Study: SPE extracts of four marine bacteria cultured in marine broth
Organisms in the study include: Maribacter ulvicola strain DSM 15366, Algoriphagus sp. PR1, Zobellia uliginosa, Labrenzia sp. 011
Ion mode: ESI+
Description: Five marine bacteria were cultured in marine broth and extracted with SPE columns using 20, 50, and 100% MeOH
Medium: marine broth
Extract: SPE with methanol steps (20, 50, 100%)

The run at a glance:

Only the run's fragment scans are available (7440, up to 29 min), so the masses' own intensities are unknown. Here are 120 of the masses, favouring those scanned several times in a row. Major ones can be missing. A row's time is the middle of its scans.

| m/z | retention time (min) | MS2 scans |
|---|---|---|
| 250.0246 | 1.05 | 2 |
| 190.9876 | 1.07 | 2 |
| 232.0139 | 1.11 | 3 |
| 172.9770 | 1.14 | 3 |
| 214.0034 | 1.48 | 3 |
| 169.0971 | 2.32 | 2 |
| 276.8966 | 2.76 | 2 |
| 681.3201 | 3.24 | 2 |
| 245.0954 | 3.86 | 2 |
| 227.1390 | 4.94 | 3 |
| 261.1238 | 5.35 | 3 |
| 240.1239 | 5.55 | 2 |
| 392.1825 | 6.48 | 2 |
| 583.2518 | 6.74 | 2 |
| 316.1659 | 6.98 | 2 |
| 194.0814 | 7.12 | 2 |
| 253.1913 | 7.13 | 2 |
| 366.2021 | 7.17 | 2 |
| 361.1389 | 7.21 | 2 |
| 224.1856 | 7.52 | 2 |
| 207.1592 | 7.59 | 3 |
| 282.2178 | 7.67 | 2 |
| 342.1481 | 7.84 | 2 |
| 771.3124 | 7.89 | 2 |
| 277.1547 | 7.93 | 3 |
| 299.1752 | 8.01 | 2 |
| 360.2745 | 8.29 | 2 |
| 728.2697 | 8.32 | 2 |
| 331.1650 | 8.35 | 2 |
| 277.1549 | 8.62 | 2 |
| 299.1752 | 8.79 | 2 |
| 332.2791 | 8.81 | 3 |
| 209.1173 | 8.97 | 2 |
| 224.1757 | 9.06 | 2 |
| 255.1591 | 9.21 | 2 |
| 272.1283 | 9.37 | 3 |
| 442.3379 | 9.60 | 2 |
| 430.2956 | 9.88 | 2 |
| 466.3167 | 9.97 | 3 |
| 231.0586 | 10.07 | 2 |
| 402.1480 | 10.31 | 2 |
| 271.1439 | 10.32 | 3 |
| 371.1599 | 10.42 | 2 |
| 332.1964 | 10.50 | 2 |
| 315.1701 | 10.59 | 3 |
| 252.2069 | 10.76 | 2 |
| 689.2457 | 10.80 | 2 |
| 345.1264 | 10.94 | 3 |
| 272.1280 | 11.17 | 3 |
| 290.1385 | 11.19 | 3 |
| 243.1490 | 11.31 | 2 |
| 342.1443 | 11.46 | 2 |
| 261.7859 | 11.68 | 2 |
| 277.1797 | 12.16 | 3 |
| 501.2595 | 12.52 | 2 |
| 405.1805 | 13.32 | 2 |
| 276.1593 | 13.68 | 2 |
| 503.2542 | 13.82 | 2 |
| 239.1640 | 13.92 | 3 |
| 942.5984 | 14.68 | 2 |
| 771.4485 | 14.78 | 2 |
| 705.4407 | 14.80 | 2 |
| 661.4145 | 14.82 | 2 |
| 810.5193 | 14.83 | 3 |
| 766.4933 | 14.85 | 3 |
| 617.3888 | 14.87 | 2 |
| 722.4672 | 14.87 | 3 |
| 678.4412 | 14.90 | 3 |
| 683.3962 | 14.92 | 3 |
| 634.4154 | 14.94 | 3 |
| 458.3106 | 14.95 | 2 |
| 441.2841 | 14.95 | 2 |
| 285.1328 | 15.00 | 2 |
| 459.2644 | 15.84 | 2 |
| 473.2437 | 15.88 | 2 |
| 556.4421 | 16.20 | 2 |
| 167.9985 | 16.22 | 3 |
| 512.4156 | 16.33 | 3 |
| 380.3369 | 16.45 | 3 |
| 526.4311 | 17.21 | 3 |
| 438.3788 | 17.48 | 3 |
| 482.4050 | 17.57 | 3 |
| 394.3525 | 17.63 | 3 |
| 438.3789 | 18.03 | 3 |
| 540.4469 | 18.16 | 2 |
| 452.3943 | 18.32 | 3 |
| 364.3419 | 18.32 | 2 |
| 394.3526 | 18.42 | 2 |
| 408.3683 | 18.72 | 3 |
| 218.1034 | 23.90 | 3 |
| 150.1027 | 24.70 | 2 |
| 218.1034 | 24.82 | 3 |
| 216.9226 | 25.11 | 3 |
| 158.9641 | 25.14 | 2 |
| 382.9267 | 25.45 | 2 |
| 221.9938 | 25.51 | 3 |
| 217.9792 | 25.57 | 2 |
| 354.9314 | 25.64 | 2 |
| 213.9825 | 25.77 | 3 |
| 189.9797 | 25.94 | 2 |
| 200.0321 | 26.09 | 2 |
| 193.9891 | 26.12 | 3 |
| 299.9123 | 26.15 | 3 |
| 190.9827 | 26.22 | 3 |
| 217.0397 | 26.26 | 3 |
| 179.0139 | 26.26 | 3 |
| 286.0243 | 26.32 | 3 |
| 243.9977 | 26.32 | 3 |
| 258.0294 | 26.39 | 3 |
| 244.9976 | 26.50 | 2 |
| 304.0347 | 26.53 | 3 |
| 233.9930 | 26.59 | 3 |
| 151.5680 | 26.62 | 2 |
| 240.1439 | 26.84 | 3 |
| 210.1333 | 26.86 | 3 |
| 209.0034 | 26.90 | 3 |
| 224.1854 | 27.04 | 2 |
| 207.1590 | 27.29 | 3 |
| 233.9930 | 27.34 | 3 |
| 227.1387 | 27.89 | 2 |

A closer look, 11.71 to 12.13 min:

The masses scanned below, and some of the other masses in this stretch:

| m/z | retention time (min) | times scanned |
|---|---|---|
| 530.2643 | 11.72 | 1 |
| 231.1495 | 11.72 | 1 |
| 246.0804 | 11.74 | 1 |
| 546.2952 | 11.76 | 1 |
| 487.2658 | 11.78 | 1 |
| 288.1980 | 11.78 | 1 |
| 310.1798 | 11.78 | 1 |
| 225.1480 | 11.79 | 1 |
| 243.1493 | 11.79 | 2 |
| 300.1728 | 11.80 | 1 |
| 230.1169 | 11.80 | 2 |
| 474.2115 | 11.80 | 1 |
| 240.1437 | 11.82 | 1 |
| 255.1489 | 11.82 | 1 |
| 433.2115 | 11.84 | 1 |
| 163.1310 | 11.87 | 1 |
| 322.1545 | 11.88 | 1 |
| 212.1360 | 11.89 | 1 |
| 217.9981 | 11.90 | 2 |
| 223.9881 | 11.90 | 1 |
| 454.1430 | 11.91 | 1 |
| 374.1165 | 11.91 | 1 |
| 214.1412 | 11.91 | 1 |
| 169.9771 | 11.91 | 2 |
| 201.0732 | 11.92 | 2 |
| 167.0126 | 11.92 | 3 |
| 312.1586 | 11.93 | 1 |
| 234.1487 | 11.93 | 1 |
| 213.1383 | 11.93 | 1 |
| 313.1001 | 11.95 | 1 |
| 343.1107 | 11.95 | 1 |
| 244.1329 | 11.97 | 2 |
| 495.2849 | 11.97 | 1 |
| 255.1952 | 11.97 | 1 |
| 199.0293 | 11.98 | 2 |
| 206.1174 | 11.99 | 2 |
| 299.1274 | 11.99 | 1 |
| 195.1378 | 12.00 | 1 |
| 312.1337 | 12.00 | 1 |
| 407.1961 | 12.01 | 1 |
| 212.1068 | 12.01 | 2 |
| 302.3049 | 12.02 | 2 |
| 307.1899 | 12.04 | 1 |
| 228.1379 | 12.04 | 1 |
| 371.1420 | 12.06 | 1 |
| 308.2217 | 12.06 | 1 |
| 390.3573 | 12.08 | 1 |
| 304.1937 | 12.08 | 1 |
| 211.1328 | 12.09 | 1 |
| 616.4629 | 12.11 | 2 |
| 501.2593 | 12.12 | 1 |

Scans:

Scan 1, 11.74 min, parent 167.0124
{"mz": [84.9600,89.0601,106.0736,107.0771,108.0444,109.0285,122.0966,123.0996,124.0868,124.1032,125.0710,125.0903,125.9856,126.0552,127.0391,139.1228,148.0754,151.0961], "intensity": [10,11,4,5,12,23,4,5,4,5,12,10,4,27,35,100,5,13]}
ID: Formula: undetermined. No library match.

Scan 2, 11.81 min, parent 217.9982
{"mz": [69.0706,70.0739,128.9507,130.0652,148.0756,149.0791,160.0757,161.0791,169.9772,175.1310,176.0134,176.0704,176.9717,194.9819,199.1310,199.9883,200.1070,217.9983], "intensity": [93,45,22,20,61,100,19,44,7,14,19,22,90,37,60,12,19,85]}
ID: Likely inorganic or metal-containing ion. This scan alone may not settle the call. Confidence 0.78.

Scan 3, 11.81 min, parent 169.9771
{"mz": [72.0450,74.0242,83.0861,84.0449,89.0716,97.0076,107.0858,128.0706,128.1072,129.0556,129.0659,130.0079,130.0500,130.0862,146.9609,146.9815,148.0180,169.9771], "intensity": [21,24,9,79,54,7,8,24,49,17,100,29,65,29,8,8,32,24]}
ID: By mass alone: 74.0242 C2H4NO2+. Formula: undetermined. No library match.

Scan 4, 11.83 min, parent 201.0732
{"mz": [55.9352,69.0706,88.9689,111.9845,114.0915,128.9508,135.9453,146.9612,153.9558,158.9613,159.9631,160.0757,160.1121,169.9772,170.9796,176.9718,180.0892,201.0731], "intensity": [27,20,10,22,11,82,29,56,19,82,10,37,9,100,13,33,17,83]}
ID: Likely inorganic or metal-containing ion. Confidence 0.80.

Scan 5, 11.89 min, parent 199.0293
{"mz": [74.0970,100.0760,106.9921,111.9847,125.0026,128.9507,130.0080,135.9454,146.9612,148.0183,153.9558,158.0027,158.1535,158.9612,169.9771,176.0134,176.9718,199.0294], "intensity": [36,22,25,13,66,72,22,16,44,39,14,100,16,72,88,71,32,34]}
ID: Reads as iron adduct ion (FeC7H13NO2+). Confidence 0.97.

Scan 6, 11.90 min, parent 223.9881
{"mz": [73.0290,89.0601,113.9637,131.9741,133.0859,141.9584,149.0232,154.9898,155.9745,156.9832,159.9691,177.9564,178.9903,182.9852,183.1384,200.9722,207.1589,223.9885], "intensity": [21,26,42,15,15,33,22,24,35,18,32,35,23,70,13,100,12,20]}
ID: Likely inorganic or metal-containing ion. Confidence 0.80.

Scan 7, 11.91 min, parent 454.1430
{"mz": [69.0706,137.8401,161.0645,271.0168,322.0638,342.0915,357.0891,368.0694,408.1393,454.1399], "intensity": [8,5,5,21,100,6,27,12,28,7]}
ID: Losses from the precursor: CH2O2 to 408.1393. By mass alone: 69.0706 C5H9+. Tentative formulas, best first: C23H24N3O5S+, score 0.80. If right, neutral C23H23N3O5S, [M+H]+. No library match.

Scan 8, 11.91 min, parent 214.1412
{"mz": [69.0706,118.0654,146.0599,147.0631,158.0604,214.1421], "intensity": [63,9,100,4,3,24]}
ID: Ion formula probably C14H17N2+. What was isolated is the M+1 isotope of that ion.

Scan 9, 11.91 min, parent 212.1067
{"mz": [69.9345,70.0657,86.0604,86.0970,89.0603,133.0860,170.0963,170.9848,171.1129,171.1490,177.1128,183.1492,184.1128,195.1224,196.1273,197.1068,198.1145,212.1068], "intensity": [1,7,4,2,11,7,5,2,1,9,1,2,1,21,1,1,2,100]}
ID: Losses from the precursor: C2H2O to 170.0963. Ion formula probably C14H14NO+. Possibly formed in the source.

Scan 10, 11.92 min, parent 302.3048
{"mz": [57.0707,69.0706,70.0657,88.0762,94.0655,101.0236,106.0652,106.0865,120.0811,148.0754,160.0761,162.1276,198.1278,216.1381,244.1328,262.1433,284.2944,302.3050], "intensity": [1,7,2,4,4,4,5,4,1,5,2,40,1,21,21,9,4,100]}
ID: Ion formula probably C18H40NO2+. This spectrum alone may not be enough to confirm it.

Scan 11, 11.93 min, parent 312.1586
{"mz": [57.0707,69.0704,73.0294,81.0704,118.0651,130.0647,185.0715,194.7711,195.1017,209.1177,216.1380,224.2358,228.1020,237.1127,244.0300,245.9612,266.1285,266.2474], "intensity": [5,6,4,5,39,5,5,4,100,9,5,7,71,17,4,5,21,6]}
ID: By mass alone: 118.0651 C8H8N+, 81.0704 C6H9+, 69.0704 C5H9+. Tentative formulas, best first: C19H22NO3+, score 0.58. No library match.

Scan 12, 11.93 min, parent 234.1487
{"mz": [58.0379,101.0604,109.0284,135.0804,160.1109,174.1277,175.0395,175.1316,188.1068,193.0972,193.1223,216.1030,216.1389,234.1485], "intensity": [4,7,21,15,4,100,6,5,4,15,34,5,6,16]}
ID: The ion is C14H20NO2+. Confidence 0.98.

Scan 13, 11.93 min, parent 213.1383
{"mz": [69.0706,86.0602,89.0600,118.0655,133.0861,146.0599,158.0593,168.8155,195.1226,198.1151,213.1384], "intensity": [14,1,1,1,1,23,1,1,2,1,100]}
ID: Ion C14H17N2+, likely [M+H]+ of C14H16N2; structure open.

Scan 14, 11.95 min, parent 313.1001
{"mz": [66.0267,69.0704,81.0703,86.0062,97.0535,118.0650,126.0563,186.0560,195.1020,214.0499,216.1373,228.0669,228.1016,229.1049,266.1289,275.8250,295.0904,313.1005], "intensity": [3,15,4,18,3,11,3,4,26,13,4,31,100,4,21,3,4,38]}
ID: By mass alone: 118.0650 C8H8N+, 69.0704 C5H9+. Tentative formulas, best first: C17H17N2O2S+, score 0.55. If right, neutral C17H16N2O2S, [M+H]+. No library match.

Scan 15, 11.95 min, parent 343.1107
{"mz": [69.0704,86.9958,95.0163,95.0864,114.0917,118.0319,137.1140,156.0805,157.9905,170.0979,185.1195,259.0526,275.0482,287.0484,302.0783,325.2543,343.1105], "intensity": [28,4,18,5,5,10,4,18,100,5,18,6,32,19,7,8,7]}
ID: Losses from the precursor: C4H8 to 287.0484, C5H8 to 275.0482. By mass alone: 156.0805 C11H10N+, 95.0864 C7H11+, 69.0704 C5H9+. Tentative formulas, best first: C18H19N2O3S+, score 0.71. If right, neutral C18H18N2O3S, [M+H]+. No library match.

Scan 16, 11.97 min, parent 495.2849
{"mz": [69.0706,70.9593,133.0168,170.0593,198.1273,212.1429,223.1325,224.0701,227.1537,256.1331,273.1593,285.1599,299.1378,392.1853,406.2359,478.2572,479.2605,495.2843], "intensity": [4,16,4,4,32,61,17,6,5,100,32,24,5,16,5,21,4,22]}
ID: Losses from the precursor: NH3 to 478.2572. Ion formula probably C29H39N2O5+. Confidence 0.78.
Ranked candidates for C29H38N2O5 [M+H]+: CCOc1cc(CNCc2c(C(=O)O)c(C)n(Cc3ccc(C)cc3)c2C)cc(OCC)c1OCC, p=0.17; not listed, p=0.83

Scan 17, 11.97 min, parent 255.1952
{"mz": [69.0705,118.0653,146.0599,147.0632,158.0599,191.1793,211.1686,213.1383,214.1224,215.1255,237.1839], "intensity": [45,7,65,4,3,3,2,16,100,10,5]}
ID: Ion formula probably C15H27O3+. Some main peaks are unassigned, so the spectrum may be mixed.

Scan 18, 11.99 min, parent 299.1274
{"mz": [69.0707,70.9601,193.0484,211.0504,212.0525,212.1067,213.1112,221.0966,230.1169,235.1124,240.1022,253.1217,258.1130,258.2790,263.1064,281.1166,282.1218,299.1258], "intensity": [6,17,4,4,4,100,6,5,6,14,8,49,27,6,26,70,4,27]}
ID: Losses from the precursor: H2O to 281.1166, 2 H2O to 263.1064, CH2O2 to 253.1217, CH2O2 + H2O to 235.1124. Ion C18H19O4+, likely [M+H]+ of C18H18O4; structure open. Confidence 0.72.

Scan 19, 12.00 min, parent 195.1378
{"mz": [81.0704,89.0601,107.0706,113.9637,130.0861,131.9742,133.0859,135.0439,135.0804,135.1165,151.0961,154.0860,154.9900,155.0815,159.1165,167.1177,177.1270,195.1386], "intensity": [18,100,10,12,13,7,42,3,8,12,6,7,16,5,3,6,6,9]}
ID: Losses from the precursor: C2H4O2 to 135.1165. Ion formula probably C12H19O2+. This spectrum alone may not be enough to confirm it. Confidence 0.69.

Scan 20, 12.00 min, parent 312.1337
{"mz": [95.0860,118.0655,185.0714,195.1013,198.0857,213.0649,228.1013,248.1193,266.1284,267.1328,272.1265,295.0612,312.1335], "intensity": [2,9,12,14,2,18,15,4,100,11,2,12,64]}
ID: Ion C17H18N3O3+, likely [M+H]+ of C17H17N3O3; structure open. Confidence 0.95.
Ranked candidates for C17H17N3O3 [M+H]+: CC(C)C(NC(=O)c1cc2c(cn1)[nH]c1ccccc12)C(=O)O, p=0.31; CC(C)C(NC(=O)c1nccc2c1[nH]c1ccccc12)C(=O)O (in silico), p=0.09; not listed, p=0.60

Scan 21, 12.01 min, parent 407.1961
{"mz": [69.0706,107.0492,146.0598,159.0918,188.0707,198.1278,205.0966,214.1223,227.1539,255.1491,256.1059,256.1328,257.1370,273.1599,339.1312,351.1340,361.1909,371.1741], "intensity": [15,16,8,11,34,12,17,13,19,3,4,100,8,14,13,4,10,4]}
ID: Ion formula probably C24H27N2O4+. Confidence 0.62.

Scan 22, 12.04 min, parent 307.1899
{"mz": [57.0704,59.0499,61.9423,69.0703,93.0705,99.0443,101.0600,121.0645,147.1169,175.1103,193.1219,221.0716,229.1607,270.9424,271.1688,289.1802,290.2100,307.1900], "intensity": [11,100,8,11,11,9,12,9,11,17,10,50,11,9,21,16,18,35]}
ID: Losses from the precursor: H2O to 289.1802, 2 H2O to 271.1688. Ion formula probably C18H27O4+. Confidence 0.84.
Ranked candidates for C18H26O4 [M+H]+: CCC(C)c1ccc(C(=O)OC2COC(C)(C)OC2)cc1C, p=0.06; CC1(C)CC(c2ccc(OCCCCCC(=O)O)cc2)CO1, p=0.05; not listed, p=0.89

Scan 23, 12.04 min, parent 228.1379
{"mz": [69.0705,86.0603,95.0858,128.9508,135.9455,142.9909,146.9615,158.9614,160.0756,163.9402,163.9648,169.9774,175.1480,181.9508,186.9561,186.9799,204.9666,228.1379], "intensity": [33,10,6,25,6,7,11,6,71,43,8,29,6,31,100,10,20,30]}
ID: Losses from the precursor: C5H8 to 160.0756. Ion formula probably C15H18NO+. Some main peaks are unassigned, so the spectrum may be mixed.

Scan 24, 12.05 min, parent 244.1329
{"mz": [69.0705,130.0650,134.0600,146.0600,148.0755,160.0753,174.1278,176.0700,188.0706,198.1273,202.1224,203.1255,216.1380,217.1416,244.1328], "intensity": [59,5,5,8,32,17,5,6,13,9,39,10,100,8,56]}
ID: The ion is C15H18NO2+. Confidence 1.00.

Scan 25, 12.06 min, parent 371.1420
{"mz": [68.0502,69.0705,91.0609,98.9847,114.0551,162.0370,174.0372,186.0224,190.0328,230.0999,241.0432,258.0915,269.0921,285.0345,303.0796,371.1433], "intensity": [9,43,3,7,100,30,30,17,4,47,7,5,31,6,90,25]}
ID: Losses from the precursor: C5H8 to 303.0796. By mass alone: 114.0551 C5H8NO2+, 69.0705 C5H9+, 68.0502 C4H6N+. Tentative formulas, best first: C20H23N2O3S+, score 0.70. If right, neutral C20H22N2O3S, [M+H]+. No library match.

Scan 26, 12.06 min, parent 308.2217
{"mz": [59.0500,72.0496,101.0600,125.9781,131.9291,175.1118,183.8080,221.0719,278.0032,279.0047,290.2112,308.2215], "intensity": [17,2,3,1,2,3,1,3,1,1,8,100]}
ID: The ion is C18H30NO3+. Confidence 0.98.
Ranked candidates for C18H29NO3 [M+H]+: O=C(O)CC1(CN2CC3(CCCCC3)CC2=O)CCCCC1, p=0.14; not listed, p=0.86

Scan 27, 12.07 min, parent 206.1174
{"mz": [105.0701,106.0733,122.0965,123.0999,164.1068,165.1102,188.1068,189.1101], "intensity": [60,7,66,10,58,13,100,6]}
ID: Ion C12H16NO2+, likely [M+H]+ of C12H15NO2; structure open. Confidence 0.99.

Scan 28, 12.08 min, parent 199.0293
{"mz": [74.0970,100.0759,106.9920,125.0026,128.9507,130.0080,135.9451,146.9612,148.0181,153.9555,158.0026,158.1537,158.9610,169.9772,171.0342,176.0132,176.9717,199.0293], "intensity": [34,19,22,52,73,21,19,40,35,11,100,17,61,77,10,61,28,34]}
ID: Reads as iron adduct ion (FeC7H13NO2+). Confidence 0.97.

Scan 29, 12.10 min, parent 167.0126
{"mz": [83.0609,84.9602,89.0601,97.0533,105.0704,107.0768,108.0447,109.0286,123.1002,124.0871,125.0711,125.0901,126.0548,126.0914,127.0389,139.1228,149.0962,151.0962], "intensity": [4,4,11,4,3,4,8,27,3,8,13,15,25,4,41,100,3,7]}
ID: Formula: undetermined. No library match.

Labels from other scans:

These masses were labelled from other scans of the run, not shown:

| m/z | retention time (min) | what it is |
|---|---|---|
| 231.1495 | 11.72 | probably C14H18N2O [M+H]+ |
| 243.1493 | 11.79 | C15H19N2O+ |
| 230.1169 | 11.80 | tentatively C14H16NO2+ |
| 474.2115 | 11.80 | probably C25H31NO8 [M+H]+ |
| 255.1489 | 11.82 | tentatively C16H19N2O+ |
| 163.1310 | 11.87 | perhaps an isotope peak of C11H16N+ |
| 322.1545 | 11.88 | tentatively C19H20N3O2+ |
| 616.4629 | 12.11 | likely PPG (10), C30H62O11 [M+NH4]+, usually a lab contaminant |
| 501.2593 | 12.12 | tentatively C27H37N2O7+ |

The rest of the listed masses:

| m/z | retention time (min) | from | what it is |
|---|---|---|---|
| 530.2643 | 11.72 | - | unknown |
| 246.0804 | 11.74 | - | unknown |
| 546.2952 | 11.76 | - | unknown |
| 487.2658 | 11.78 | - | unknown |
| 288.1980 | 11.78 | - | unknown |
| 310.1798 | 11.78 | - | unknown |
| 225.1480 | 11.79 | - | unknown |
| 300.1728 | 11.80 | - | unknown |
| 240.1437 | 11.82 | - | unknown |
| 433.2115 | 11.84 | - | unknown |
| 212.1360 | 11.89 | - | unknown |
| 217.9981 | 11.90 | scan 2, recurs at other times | probably an inorganic or metal-containing ion (perhaps background, or a peak's tail) |
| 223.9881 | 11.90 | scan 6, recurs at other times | probably an inorganic or metal-containing ion (perhaps background, or a peak's tail) |
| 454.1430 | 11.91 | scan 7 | unknown |
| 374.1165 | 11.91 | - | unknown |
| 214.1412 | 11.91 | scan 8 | perhaps an isotope peak of C14H17N2+ |
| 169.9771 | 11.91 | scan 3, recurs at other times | unknown (perhaps background, or a peak's tail) |
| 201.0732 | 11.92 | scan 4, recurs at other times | probably an inorganic or metal-containing ion (perhaps background, or a peak's tail) |
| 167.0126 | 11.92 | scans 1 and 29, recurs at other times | unknown (perhaps background, or a peak's tail) |
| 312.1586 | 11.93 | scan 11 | unknown |
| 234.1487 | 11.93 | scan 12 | C14H20NO2+ |
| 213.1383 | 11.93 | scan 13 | probably C14H16N2 [M+H]+ |
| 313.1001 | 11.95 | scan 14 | unknown |
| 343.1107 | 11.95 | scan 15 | unknown |
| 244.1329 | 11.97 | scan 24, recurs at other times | C15H18NO2+ (perhaps background, or a peak's tail) |
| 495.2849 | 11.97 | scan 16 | tentatively C29H39N2O5+ |
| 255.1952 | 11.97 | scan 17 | tentatively C15H27O3+ (the spectrum may be mixed) |
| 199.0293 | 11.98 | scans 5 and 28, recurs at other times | probably an iron adduct ion (perhaps background, or a peak's tail) |
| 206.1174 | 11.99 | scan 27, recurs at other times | probably C12H15NO2 [M+H]+ (perhaps background, or a peak's tail) |
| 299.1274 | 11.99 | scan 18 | probably C18H18O4 [M+H]+ |
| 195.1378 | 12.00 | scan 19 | tentatively C12H19O2+ |
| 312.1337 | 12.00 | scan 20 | probably C17H17N3O3 [M+H]+ |
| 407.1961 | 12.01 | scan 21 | tentatively C24H27N2O4+ |
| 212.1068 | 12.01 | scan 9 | tentatively C14H14NO+ |
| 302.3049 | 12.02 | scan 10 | tentatively C18H40NO2+ |
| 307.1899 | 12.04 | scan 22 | tentatively C18H27O4+ |
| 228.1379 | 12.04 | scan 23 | tentatively C15H18NO+ (the spectrum may be mixed) |
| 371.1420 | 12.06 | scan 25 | unknown |
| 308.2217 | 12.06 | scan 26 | C18H30NO3+ |
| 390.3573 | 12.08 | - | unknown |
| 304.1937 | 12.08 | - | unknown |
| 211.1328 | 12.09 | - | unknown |